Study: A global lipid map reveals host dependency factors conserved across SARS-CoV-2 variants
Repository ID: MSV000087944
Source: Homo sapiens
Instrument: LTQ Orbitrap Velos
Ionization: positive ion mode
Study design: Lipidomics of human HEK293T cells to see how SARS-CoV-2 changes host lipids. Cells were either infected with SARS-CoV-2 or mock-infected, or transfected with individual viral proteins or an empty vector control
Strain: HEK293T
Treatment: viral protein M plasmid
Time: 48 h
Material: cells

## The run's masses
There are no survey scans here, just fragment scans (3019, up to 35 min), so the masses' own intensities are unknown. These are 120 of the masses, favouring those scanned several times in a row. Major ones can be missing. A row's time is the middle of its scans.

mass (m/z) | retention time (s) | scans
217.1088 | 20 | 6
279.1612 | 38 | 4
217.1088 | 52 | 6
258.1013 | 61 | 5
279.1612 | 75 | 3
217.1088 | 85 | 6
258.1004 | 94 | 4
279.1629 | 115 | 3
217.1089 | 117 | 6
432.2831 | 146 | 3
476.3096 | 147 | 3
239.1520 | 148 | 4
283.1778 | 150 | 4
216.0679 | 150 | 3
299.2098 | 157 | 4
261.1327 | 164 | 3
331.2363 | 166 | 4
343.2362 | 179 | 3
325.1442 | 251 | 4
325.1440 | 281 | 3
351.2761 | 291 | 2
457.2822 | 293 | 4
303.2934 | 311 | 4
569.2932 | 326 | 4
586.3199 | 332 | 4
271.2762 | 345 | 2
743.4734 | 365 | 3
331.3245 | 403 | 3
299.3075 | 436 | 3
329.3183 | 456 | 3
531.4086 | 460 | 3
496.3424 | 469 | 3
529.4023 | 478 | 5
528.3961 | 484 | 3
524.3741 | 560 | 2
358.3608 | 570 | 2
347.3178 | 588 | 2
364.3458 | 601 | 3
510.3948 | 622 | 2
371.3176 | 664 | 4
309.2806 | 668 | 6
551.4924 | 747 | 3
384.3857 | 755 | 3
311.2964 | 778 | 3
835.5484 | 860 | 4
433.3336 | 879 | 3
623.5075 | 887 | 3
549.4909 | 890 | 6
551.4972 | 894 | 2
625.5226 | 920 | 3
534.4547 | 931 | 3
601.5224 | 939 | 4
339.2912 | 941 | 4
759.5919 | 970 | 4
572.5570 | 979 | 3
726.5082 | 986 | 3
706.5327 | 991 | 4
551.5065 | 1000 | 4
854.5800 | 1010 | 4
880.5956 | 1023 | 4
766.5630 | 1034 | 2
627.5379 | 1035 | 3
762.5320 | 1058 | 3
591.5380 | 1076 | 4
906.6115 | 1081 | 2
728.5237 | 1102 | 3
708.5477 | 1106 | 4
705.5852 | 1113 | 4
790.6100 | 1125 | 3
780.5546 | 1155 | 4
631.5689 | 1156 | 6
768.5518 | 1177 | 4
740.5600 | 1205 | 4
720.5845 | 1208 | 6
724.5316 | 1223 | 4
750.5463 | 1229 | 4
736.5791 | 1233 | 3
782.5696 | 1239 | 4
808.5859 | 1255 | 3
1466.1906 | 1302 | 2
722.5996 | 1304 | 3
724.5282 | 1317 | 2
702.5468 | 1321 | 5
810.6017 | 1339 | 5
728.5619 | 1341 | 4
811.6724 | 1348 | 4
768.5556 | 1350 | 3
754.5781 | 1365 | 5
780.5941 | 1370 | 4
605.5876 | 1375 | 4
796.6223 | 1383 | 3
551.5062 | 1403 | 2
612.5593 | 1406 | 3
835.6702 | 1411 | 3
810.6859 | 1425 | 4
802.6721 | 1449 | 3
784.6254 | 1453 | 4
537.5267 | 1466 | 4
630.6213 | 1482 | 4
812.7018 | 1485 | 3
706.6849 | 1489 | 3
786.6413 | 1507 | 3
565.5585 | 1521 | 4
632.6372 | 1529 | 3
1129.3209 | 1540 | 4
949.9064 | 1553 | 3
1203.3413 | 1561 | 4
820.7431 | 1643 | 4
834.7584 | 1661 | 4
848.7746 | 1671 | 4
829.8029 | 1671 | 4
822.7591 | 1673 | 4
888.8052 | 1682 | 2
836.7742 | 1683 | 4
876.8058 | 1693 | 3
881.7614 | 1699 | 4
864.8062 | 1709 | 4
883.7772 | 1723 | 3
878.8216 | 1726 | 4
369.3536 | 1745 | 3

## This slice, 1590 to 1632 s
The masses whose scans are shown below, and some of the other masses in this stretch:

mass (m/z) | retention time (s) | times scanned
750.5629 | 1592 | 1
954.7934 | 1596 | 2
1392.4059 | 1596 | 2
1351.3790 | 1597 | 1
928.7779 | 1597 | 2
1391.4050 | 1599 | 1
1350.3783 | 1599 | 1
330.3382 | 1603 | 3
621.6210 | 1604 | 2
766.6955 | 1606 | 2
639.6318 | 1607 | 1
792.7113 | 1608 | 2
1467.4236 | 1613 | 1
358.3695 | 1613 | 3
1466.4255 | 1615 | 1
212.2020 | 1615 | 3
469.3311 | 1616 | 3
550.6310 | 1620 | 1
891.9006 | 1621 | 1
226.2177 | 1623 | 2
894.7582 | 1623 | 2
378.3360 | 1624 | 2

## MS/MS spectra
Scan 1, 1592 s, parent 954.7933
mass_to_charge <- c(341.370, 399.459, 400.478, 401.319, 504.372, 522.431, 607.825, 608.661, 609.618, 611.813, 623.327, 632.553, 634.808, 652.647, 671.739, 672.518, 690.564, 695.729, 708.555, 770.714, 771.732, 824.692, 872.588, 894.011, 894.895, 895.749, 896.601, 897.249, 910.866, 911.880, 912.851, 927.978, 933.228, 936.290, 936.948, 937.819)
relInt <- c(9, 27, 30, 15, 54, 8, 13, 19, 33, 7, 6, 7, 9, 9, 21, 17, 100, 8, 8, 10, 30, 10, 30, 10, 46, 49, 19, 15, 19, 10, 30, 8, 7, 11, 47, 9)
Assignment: Best ion formula, uncertain: C56H109NO8P+. Another ion of the same compound would help confirm this.

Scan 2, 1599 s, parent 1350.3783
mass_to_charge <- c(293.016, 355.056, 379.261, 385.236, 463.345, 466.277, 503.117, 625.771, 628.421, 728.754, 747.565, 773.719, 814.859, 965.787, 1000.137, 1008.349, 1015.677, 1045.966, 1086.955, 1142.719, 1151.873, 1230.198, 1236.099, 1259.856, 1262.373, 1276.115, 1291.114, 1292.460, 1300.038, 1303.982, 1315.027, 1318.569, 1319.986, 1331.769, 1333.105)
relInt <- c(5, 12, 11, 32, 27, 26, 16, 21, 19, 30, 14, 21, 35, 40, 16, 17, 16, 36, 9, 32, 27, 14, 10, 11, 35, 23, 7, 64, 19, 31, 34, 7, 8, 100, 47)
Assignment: Likely siloxane background ion. This scan alone may not settle the call. Estimated probability 0.93.

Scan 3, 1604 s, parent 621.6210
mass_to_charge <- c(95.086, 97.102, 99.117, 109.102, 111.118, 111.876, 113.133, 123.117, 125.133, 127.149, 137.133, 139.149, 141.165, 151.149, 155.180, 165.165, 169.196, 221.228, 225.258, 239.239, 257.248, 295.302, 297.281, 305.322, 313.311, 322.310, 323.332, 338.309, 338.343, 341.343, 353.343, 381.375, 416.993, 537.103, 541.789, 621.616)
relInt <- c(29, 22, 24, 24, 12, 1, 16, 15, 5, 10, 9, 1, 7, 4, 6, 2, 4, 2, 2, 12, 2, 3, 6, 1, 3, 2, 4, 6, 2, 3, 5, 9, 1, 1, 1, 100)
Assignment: Candidate ion formulas, none certain: C41H81O3+, score 0.86. If right, neutral C41H80O3, [M+H]+. Assuming C41H81O3+: assigned ions: 381.375 C25H49O2+, 353.343 C23H45O2+, 341.343 C22H45O2+, 323.332 C22H43O+, 313.311 C20H41O2+, 305.322 C22H41+, 297.281 C19H37O2+, 257.248 C16H33O2+, 239.239 C16H31O+, 225.258 C16H33+, 221.228 C16H29+, 169.196 C12H25+, 165.165 C12H21+, 155.180 C11H23+, 151.149 C11H19+, 141.165 C10H21+, 139.149 C10H19+, 137.133 C10H17+, 127.149 C9H19+, 125.133 C9H17+, 123.117 C9H15+, 113.133 C8H17+, 111.118 C8H15+, 109.102 C8H13+, 99.117 C7H15+, 97.102 C7H13+, 95.086 C7H11+. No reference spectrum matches.

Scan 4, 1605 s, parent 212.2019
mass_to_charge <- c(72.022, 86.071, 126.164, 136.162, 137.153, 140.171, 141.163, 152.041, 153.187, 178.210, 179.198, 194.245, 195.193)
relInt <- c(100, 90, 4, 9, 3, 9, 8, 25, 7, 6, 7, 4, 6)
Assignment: Best ion formula, uncertain: C13H26NO+. Much of the strong signal is not assigned to this ion.

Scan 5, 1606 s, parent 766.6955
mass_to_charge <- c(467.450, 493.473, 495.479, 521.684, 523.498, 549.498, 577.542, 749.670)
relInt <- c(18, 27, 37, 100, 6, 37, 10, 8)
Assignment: Best ion formula, uncertain: C47H92NO6+.

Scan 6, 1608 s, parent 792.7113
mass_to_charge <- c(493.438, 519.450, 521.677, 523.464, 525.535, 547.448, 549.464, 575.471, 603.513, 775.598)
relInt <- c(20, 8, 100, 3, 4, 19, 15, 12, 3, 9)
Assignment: Best ion formula, uncertain: C49H94NO6+.

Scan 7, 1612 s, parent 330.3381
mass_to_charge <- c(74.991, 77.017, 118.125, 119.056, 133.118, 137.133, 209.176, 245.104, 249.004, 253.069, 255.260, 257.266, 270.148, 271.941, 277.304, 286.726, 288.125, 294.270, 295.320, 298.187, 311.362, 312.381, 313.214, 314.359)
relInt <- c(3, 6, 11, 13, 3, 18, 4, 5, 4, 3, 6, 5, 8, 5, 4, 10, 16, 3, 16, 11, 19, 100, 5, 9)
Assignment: Best ion formula, uncertain: C20H44NO2+. Much of the strong signal is not assigned to this ion.

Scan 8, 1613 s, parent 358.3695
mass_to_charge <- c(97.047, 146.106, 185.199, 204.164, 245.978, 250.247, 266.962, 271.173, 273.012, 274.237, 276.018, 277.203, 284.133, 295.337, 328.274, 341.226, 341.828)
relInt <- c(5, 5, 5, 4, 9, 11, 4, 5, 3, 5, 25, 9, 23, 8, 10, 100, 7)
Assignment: Best ion formula, uncertain: C22H48NO2+.

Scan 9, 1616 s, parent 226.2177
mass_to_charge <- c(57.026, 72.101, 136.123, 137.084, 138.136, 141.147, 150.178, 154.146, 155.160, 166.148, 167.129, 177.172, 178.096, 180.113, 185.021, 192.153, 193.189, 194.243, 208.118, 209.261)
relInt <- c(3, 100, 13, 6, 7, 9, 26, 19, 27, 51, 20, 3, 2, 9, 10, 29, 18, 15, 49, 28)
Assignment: Best ion formula, uncertain: C14H28NO+. This scan alone may not settle the call. Much of the strong signal is not assigned to this ion.

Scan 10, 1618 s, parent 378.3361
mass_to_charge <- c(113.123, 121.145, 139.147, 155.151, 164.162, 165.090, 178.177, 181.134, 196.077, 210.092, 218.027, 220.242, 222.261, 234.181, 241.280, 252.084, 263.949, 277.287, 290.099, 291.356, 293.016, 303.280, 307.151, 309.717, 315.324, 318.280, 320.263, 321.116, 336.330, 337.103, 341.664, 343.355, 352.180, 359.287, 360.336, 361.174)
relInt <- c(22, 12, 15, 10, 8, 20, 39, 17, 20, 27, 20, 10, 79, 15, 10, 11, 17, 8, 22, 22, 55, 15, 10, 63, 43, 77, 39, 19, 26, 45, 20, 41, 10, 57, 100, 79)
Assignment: Ion formula C22H45NNaO2+; adduct and structure open. Another ion of the same compound would help confirm this. Much of the strong signal is not assigned to this ion.

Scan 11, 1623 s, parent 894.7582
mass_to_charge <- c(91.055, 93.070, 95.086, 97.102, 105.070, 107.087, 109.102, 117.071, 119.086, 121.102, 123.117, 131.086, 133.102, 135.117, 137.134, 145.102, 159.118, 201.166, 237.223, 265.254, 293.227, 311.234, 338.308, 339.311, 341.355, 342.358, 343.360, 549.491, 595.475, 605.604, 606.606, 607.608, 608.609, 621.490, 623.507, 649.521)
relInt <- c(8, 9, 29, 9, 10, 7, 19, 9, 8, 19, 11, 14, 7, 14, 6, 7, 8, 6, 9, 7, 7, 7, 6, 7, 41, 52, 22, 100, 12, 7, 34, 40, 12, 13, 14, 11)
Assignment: Ion formula C57H100NO6+; adduct and structure open. Estimated probability 1.00. Class: Glycerolipids.
Assigned peaks: m/z 91.055 C7H7+; m/z 93.070 C7H9+; m/z 95.086 C7H11+; m/z 97.102 C7H13+; m/z 105.070 C8H9+; m/z 107.087 C8H11+; m/z 109.102 C8H13+; m/z 117.071 C9H9+; m/z 119.086 C9H11+; m/z 121.102 C9H13+; m/z 123.117 C9H15+; m/z 131.086 C10H11+; m/z 133.102 C10H13+; m/z 135.117 C10H15+; m/z 137.134 C10H17+; m/z 145.102 C11H13+; m/z 159.118 C12H15+; m/z 237.223 C16H29O+; m/z 265.254 C18H33O+; m/z 338.308 C21H40NO2+; m/z 549.491 C35H65O4+; m/z 595.475 C39H63O4+; m/z 605.604 C44H77+; m/z 607.608 C43H77N+•; m/z 621.490 C41H65O4+; m/z 623.507 C41H67O4+; m/z 649.521 C43H69O4+

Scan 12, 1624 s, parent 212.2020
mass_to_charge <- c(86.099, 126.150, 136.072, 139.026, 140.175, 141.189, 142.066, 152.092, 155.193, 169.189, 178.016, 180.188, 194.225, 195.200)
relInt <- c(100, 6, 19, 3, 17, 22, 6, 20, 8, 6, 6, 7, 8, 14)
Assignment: Best ion formula, uncertain: C13H26NO+. Much of the strong signal is not assigned to this ion.

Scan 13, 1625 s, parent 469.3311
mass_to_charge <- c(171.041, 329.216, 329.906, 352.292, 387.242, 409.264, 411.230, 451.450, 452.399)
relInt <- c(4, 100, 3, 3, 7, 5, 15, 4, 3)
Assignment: Best ion formula, uncertain: C28H46NaO4+. This scan alone may not settle the call. Much of the strong signal is not assigned to this ion.

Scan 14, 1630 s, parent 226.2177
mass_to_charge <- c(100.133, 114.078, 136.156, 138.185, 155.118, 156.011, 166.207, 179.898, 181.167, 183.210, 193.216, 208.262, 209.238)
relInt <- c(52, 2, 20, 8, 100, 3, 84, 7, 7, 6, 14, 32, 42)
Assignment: Best ion formula, uncertain: C14H28NO+. This scan alone may not settle the call. Much of the strong signal is not assigned to this ion.

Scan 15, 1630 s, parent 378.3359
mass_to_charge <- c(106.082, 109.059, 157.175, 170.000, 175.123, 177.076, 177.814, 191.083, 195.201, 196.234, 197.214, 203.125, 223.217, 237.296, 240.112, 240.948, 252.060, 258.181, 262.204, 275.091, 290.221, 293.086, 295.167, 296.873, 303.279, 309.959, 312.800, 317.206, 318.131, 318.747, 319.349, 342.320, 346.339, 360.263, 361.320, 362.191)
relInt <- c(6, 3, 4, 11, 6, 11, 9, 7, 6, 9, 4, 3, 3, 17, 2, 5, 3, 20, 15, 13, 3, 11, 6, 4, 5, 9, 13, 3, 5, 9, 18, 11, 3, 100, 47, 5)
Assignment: Best ion formula, uncertain: C22H45NNaO2+. Another ion of the same compound would help confirm this. Much of the strong signal is not assigned to this ion.

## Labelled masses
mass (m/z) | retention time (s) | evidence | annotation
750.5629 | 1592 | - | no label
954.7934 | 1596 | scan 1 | tentatively C56H109NO8P+
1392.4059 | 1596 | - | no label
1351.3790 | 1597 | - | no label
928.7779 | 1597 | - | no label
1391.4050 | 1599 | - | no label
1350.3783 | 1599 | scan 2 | probably a siloxane background ion
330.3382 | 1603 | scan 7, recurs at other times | tentatively C20H44NO2+ (the spectrum may be mixed) (perhaps background, or a peak's tail)
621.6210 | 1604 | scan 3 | no label
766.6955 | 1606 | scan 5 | tentatively C47H92NO6+
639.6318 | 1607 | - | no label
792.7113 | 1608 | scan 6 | tentatively C49H94NO6+
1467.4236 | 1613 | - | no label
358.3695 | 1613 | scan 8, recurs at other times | tentatively C22H48NO2+ (perhaps background, or a peak's tail)
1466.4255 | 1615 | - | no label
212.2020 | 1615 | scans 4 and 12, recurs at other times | tentatively C13H26NO+ (the spectrum may be mixed) (perhaps background, or a peak's tail)
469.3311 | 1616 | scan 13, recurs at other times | tentatively C28H46NaO4+ (the spectrum may be mixed) (perhaps background, or a peak's tail)
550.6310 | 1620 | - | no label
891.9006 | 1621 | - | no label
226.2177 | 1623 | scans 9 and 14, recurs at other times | tentatively C14H28NO+ (the spectrum may be mixed) (perhaps background, or a peak's tail)
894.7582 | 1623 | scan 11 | C57H100NO6+
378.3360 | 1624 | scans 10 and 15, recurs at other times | probably C22H45NNaO2+ (the spectrum may be mixed) (perhaps background, or a peak's tail)